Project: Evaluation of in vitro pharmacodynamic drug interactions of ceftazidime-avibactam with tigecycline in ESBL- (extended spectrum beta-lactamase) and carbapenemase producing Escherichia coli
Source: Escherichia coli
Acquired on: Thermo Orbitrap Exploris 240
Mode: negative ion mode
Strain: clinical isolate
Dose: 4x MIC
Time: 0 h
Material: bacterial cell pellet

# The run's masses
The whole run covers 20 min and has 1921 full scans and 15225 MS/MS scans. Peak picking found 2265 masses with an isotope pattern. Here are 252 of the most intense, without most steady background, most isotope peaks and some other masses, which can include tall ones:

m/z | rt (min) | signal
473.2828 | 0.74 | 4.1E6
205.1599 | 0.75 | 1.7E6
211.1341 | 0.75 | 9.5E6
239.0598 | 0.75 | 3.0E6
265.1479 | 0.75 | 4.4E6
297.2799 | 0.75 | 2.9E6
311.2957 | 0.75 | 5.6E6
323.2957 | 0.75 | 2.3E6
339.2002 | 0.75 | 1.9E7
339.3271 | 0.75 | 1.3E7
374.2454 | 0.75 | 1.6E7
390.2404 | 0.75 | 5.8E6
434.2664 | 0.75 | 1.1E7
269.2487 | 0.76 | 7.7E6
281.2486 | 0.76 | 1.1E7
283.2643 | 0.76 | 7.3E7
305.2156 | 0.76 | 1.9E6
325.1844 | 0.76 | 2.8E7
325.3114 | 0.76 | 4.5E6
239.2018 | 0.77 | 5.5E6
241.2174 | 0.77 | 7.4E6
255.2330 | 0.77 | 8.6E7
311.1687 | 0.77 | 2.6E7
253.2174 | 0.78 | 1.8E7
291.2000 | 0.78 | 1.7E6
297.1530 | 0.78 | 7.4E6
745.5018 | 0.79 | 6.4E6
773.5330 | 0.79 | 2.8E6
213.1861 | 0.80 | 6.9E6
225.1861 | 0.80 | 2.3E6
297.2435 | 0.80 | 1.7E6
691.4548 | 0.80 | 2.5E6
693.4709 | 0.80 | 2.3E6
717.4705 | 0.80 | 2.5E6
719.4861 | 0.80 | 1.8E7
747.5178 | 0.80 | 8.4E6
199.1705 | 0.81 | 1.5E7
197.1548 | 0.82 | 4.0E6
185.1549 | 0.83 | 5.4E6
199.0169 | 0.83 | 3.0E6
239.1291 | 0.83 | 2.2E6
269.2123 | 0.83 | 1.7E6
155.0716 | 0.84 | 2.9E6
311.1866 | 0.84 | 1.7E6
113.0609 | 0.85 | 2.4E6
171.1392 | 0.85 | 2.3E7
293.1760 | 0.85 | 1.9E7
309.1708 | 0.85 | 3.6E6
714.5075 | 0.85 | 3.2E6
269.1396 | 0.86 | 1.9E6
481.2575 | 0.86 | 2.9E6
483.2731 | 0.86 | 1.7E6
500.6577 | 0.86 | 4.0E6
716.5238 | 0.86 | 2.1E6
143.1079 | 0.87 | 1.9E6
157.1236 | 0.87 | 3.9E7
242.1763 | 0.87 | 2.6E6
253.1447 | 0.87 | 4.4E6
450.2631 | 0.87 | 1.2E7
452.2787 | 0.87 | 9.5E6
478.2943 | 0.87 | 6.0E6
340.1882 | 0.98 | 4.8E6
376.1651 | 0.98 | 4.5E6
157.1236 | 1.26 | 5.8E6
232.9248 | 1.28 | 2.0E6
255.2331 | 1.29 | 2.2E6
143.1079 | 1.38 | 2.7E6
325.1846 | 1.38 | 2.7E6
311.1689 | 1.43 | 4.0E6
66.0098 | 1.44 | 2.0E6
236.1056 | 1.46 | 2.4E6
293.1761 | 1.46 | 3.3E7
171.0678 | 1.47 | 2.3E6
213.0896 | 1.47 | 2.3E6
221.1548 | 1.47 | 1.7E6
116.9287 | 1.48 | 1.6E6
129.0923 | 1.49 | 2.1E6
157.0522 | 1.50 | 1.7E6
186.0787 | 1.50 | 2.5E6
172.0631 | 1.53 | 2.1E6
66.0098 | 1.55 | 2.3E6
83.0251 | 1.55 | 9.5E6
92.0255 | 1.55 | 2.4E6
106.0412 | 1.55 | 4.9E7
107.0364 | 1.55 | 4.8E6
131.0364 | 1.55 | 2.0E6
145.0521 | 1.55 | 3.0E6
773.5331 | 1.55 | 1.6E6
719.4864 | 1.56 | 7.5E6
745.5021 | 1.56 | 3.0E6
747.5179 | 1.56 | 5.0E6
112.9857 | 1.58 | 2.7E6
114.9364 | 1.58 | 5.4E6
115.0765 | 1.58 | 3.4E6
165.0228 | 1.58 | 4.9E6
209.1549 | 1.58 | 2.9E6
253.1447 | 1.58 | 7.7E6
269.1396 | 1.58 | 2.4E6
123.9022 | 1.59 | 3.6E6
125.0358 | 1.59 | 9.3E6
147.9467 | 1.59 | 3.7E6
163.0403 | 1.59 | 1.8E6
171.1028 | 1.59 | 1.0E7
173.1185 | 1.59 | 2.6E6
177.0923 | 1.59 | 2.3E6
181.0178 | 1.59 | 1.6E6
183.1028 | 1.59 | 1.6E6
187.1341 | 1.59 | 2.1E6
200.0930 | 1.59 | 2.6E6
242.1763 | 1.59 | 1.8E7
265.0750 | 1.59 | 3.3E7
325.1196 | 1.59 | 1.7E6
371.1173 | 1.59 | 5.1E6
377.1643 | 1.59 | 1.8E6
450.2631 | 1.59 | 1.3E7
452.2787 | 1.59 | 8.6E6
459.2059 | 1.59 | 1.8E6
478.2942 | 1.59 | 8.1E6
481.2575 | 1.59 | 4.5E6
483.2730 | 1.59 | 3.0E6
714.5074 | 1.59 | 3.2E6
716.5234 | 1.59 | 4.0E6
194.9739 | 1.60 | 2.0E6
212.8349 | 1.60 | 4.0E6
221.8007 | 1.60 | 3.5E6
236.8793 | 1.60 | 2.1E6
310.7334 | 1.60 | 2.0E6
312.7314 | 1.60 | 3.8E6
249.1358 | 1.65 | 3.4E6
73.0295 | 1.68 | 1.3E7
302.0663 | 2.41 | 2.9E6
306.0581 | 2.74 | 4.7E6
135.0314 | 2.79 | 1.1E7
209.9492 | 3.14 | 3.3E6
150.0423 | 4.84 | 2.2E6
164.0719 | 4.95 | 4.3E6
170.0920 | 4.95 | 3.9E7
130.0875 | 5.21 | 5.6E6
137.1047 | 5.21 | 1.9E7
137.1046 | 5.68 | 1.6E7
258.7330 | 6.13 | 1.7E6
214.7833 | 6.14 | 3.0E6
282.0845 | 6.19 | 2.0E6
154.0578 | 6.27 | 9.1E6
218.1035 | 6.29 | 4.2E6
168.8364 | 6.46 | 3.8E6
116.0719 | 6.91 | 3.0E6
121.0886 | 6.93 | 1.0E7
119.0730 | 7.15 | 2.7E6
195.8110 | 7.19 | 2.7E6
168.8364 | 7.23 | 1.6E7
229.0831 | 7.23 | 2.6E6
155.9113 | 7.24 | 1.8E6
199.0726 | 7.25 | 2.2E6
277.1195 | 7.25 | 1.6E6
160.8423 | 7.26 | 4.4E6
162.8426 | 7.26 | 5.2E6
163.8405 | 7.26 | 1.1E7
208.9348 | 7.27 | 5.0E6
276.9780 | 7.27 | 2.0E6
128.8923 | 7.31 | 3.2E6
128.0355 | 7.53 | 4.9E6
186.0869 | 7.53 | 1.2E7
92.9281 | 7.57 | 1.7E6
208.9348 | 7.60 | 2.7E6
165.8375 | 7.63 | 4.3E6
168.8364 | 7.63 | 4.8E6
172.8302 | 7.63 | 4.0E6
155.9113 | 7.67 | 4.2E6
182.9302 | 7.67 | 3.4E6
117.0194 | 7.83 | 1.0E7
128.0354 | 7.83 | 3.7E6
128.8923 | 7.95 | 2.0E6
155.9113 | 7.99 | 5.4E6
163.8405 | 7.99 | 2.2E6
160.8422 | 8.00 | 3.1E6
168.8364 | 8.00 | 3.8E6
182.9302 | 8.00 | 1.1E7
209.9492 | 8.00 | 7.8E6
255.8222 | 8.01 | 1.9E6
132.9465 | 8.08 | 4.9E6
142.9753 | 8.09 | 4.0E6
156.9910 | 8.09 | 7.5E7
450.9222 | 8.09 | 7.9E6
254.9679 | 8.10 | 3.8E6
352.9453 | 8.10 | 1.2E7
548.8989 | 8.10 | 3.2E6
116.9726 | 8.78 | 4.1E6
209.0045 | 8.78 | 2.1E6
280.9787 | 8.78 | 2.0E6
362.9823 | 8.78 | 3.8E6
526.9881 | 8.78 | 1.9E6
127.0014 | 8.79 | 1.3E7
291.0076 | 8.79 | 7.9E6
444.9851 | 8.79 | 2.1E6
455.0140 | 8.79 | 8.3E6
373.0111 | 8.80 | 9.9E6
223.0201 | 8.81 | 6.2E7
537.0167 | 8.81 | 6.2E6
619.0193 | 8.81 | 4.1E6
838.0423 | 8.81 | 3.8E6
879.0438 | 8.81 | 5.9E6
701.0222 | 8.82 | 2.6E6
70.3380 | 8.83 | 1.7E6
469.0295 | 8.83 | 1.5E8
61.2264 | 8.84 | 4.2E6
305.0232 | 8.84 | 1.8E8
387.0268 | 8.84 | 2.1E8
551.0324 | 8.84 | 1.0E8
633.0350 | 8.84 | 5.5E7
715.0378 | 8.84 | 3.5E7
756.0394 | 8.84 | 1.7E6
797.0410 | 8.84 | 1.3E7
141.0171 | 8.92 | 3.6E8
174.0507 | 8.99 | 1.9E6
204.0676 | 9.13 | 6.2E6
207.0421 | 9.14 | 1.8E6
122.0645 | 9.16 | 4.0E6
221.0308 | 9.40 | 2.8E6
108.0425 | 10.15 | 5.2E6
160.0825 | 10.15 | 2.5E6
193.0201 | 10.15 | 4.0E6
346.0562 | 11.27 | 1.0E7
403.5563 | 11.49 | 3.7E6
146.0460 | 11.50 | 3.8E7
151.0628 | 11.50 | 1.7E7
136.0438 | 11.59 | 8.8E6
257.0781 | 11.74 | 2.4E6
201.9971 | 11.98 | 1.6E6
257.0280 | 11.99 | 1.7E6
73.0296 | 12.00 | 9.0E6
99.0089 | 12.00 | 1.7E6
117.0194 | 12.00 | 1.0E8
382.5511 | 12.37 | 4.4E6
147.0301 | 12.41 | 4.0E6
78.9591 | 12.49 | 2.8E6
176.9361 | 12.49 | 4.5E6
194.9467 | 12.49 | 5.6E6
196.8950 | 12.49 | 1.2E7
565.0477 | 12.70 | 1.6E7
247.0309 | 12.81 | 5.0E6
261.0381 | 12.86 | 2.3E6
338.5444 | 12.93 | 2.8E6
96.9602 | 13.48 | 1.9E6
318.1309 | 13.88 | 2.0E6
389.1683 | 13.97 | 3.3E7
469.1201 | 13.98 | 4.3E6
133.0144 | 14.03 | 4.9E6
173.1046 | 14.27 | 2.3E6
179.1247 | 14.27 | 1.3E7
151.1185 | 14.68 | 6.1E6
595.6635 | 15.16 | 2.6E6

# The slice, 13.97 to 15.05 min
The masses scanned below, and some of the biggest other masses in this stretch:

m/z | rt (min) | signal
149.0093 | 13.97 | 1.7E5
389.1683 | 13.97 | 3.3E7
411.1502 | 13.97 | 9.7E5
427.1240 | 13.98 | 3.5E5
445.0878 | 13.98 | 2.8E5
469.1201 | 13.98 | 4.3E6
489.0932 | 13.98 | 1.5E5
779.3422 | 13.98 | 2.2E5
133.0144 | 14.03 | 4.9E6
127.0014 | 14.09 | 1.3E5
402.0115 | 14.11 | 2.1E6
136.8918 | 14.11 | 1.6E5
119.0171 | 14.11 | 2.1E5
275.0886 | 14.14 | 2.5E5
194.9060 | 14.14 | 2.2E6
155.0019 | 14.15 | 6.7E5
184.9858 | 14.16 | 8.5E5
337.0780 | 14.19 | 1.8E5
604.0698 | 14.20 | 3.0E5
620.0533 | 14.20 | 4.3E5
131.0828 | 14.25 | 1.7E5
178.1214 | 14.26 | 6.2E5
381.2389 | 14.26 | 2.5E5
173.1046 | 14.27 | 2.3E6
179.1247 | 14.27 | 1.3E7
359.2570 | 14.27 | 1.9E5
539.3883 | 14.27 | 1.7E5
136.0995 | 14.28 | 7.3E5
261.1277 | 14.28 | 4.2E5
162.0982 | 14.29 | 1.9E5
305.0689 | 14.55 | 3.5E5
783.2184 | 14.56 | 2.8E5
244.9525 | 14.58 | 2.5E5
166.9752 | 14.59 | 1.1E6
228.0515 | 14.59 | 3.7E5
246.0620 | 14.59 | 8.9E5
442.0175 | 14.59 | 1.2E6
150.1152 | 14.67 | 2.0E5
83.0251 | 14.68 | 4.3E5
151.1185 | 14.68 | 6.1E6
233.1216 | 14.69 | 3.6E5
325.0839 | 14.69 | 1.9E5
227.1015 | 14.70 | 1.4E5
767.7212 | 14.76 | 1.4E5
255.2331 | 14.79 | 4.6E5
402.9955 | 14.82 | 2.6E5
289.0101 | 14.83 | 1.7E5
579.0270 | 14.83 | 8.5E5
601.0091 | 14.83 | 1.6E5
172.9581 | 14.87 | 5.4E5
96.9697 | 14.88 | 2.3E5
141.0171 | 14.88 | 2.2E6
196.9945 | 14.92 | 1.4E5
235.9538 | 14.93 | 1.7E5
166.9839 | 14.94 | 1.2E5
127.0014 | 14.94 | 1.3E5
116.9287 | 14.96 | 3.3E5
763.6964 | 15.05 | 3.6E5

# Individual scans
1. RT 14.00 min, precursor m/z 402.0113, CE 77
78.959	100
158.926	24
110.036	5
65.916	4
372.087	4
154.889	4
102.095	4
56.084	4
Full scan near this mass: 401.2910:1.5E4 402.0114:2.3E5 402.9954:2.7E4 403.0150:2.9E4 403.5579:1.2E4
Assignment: [M-H]- of C9H15N3O11P2; probably Cytidine 5'-diphosphate, N=c1ccn(C2OC(COP(=O)(O)OP(=O)(O)O)C(O)C2O)c(O)n1 or a near isomer. A better scan would help confirm this.
Fragment ions: 78.959 O3P-; 110.036 C4H4N3O-
Chance of each structure for C9H15N3O11P2 [M-H]-: Cytidine 5'-diphosphate, N=c1ccn(C2OC(COP(=O)(O)OP(=O)(O)O)C(O)C2O)c(O)n1, p=0.43; NC1C(O)C(COP(=O)(O)OP(=O)(O)O)OC1n1ccc(=O)[nH]c1=O, p=0.05; Nc1nc(=O)ccn1C1OC(COP(=O)(O)OP(=O)(O)O)C(O)C1O, p=0.04; something else, p=0.48

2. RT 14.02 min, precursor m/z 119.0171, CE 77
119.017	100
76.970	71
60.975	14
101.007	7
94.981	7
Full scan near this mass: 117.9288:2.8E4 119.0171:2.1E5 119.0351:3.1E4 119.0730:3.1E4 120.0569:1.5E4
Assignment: Ion formula probably C4H7O2S-.
Fragment ions: 60.975 CHOS- (loss of C3H6O); 76.970 CHO2S- (loss of C3H6); 101.007 C4H5OS- (loss of H2O); 119.017 C4H7O2S- precursor

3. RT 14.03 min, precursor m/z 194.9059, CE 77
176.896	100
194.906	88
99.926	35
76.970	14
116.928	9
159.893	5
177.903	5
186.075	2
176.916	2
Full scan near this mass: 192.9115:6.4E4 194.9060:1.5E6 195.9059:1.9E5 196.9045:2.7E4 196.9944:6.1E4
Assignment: Likely inorganic or metal-containing ion.

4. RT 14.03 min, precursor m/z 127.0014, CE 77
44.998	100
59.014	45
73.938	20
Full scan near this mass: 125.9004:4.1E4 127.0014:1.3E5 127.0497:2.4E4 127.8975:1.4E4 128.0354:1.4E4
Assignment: Reads as salt cluster ion (C3H4O4Na-). A better scan would help confirm this.

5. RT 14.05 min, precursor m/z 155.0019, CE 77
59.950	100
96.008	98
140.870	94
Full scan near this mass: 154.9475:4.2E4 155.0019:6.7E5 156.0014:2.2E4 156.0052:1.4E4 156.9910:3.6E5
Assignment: Ion formula probably C3H7O5S-. A better scan would help confirm this. Some main peaks are unassigned, so the spectrum may be mixed.

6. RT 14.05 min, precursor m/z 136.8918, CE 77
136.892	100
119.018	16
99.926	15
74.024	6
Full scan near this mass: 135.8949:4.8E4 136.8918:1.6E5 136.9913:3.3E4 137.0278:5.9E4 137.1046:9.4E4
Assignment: Likely inorganic or metal-containing ion. A better scan would help confirm this. The spectrum may be mixed.

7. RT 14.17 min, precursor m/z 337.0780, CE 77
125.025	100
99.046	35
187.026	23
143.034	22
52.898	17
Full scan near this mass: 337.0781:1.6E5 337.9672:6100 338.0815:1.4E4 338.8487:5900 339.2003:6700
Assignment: Ion C12H17O11-, likely [M-H]- of C12H18O11; structure open.
Fragment ions: 99.046 C5H7O2-; 125.025 C6H5O3-; 143.034 C6H7O4-; 187.026 C7H7O6-
Chance of each structure for C12H18O11 [M-H]-: O=C(O)CC(CC(=O)O)(CC(=O)O)OC1OCC(O)C(O)C1O (in silico), p=0.15; something else, p=0.85

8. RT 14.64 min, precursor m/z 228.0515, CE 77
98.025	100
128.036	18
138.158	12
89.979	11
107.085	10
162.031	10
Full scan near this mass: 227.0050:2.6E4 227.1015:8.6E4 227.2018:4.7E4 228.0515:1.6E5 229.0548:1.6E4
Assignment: Composition C9H10NO6-; not identified further.
Fragment ions: 98.025 C4H4NO2-; 128.036 C5H6NO3-

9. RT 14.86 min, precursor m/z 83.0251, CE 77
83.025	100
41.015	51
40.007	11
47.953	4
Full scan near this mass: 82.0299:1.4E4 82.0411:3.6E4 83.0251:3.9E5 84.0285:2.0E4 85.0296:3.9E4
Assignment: Composition C3H3N2O-; not identified further.
Chance of each structure for C3H4N2O [M-H]-: 1,3-Dihydroimidazol-2-one, O=c1[nH]cc[nH]1, p=0.12; Cyanoacetamide, N#CCC(N)=O, p=0.03; something else, p=0.85

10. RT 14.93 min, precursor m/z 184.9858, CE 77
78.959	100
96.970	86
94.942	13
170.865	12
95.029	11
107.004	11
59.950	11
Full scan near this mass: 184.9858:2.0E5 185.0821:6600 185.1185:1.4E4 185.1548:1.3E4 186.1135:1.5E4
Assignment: Ion C3H6O7P-, likely [M-H]- of C3H7O7P; structure open.
Fragment ions: 78.959 O3P-; 96.970 H2O4P- (loss of C3H4O3)
Chance of each structure for C3H7O7P [M-H]-: 3-phosphoglyceric acid, O=C(O)C(O)COP(=O)(O)O, p=0.16; 2-phosphoglyceric acid, O=C(O)C(CO)OP(=O)(O)O, p=0.08; something else, p=0.76

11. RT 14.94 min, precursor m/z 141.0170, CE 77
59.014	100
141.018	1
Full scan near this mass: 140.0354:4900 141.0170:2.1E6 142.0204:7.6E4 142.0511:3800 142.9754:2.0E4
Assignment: Composition C4H6NaO4-; not identified further. This ion alone may not settle the call.
Fragment ions: 59.014 C2H3O2- (loss of C2H3NaO2); 141.018 C4H6NaO4- precursor

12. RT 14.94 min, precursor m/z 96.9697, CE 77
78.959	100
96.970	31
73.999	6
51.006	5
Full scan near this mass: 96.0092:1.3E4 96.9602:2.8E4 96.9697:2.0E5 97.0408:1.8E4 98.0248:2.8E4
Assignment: Ion formula probably CH2ClO3-. A better scan would help confirm this.
Fragment ions: 78.959 CClO2- (loss of H2O); 96.970 CH2ClO3- precursor
Chance of each structure for CH3ClO3 [M-H]-: chloromethanetriol, OC(O)(O)Cl, p=0.21; something else, p=0.79

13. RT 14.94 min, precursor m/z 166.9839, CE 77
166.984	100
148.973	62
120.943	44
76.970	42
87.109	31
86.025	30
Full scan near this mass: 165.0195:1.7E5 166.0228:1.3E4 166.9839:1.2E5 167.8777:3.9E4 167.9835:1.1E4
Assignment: Likely inorganic or metal-containing ion.

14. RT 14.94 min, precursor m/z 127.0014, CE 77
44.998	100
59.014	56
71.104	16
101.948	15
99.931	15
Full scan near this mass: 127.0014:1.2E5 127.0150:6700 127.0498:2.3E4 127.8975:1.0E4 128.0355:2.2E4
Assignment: Reads as salt cluster ion (C3H4O4Na-).

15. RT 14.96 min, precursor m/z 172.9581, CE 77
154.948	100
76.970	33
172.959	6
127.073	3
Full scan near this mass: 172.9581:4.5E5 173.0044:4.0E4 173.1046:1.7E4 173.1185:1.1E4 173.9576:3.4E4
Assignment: Ion formula probably C2H5O5S2-. A better scan would help confirm this.
Fragment ions: 76.970 CHO2S- (loss of CH4O3S); 154.948 C2H3O4S2- (loss of H2O); 172.959 C2H5O5S2- precursor

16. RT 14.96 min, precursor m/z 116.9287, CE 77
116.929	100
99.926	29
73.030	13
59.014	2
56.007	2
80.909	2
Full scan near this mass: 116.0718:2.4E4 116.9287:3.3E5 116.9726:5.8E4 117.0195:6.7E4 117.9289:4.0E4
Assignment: Unknown.

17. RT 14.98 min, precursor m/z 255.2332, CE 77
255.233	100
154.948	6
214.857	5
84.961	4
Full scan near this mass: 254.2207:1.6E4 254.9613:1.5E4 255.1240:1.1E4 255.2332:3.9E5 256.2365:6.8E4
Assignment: Ion formula probably C16H31O2-.

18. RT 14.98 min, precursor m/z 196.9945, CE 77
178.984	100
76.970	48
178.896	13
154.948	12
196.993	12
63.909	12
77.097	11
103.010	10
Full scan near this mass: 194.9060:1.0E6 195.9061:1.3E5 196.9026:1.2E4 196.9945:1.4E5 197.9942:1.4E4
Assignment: Likely inorganic or metal-containing ion.

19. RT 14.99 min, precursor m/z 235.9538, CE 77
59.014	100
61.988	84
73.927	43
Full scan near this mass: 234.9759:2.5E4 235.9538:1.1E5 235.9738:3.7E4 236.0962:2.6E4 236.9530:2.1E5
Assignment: Likely inorganic or metal-containing ion. A better scan would help confirm this.

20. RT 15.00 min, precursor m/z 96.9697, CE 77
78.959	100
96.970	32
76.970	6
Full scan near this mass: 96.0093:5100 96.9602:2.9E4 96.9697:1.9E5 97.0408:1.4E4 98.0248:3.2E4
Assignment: Ion formula probably CH2ClO3-. A better scan would help confirm this.
Fragment ions: 78.959 CClO2- (loss of H2O); 96.970 CH2ClO3- precursor
Chance of each structure for CH3ClO3 [M-H]-: chloromethanetriol, OC(O)(O)Cl, p=0.22; something else, p=0.78

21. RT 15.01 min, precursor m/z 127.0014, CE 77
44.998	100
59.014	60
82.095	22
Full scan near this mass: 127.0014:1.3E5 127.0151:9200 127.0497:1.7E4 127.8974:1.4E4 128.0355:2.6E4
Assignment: Reads as salt cluster ion (C3H4O4Na-). A better scan would help confirm this.

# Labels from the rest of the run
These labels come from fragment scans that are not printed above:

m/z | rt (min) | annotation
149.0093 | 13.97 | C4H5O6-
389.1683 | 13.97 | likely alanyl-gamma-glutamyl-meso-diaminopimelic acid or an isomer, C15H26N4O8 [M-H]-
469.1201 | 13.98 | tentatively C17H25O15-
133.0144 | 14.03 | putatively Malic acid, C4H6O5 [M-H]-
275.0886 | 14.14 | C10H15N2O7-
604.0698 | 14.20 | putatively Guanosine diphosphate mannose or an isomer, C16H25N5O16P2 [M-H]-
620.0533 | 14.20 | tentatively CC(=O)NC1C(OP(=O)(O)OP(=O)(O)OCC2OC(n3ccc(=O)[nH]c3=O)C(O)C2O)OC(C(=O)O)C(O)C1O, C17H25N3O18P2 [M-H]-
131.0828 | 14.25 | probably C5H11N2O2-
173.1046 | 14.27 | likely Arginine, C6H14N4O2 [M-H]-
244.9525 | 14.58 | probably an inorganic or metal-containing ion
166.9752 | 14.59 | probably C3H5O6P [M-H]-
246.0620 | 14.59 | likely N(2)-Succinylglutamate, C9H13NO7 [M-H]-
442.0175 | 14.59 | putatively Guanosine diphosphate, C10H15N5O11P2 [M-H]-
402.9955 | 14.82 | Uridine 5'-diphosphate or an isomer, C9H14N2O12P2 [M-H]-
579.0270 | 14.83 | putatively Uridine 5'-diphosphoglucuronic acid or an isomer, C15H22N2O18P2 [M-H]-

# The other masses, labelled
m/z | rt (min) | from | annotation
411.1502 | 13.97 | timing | probably [M+Na-2H]- of the molecule that gives 389.1683 (C15H26N4O8)
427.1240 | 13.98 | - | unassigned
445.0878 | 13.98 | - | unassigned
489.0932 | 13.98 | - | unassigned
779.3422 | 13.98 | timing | probably [2M-H]- of the molecule that gives 389.1683 (C15H26N4O8)
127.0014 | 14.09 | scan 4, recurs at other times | probably a salt cluster ion (perhaps background, or a peak's tail)
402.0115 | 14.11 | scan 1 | likely Cytidine 5'-diphosphate or an isomer, C9H15N3O11P2 [M-H]-
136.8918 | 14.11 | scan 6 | probably an inorganic or metal-containing ion
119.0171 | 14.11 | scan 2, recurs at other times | tentatively C4H7O2S- (perhaps background, or a peak's tail)
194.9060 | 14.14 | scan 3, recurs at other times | probably an inorganic or metal-containing ion (perhaps background, or a peak's tail)
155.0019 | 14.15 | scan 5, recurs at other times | tentatively C3H7O5S- (the spectrum may be mixed) (perhaps background, or a peak's tail)
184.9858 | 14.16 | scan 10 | probably C3H7O7P [M-H]-
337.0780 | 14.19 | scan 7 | probably C12H18O11 [M-H]-
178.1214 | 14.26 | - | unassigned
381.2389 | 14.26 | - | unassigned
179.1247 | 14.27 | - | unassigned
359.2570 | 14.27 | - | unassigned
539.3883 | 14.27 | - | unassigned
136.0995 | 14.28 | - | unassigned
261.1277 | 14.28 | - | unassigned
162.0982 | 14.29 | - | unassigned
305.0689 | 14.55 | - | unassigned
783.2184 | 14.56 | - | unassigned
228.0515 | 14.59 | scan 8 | C9H10NO6-
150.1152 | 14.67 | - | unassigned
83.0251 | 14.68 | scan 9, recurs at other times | C3H3N2O- (perhaps background, or a peak's tail)
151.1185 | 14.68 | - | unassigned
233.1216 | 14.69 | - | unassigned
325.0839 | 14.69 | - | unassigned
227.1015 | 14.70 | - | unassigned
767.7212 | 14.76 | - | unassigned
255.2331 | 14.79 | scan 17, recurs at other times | tentatively C16H31O2- (perhaps background, or a peak's tail)
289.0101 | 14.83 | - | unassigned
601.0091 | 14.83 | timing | probably [M+Na-2H]- of the molecule that gives 579.0270 (putatively Uridine 5'-diphosphoglucuronic acid or an isomer)
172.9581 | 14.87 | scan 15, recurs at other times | tentatively C2H5O5S2- (perhaps background, or a peak's tail)
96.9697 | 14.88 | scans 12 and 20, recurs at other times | tentatively CH2ClO3- (perhaps background, or a peak's tail)
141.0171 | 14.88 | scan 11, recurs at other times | probably C4H6NaO4- (perhaps background, or a peak's tail)
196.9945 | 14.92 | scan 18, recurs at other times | probably an inorganic or metal-containing ion (perhaps background, or a peak's tail)
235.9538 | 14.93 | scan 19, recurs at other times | probably an inorganic or metal-containing ion (perhaps background, or a peak's tail)
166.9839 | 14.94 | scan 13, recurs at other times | probably an inorganic or metal-containing ion (perhaps background, or a peak's tail)
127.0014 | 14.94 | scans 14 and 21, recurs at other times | probably a salt cluster ion (perhaps background, or a peak's tail)
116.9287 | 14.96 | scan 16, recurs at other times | unassigned (perhaps background, or a peak's tail)
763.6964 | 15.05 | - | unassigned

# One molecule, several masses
- At 13.97 min, 3 masses probably come from one molecule, likely alanyl-gamma-glutamyl-meso-diaminopimelic acid or an isomer (C15H26N4O8): 389.1683 [M-H]-, 411.1502 [M+Na-2H]- and 779.3422 [2M-H]-.
- At 14.83 min, 2 masses probably come from one molecule, putatively Uridine 5'-diphosphoglucuronic acid or an isomer (C15H22N2O18P2): 579.0270 [M-H]- and 601.0091 [M+Na-2H]-.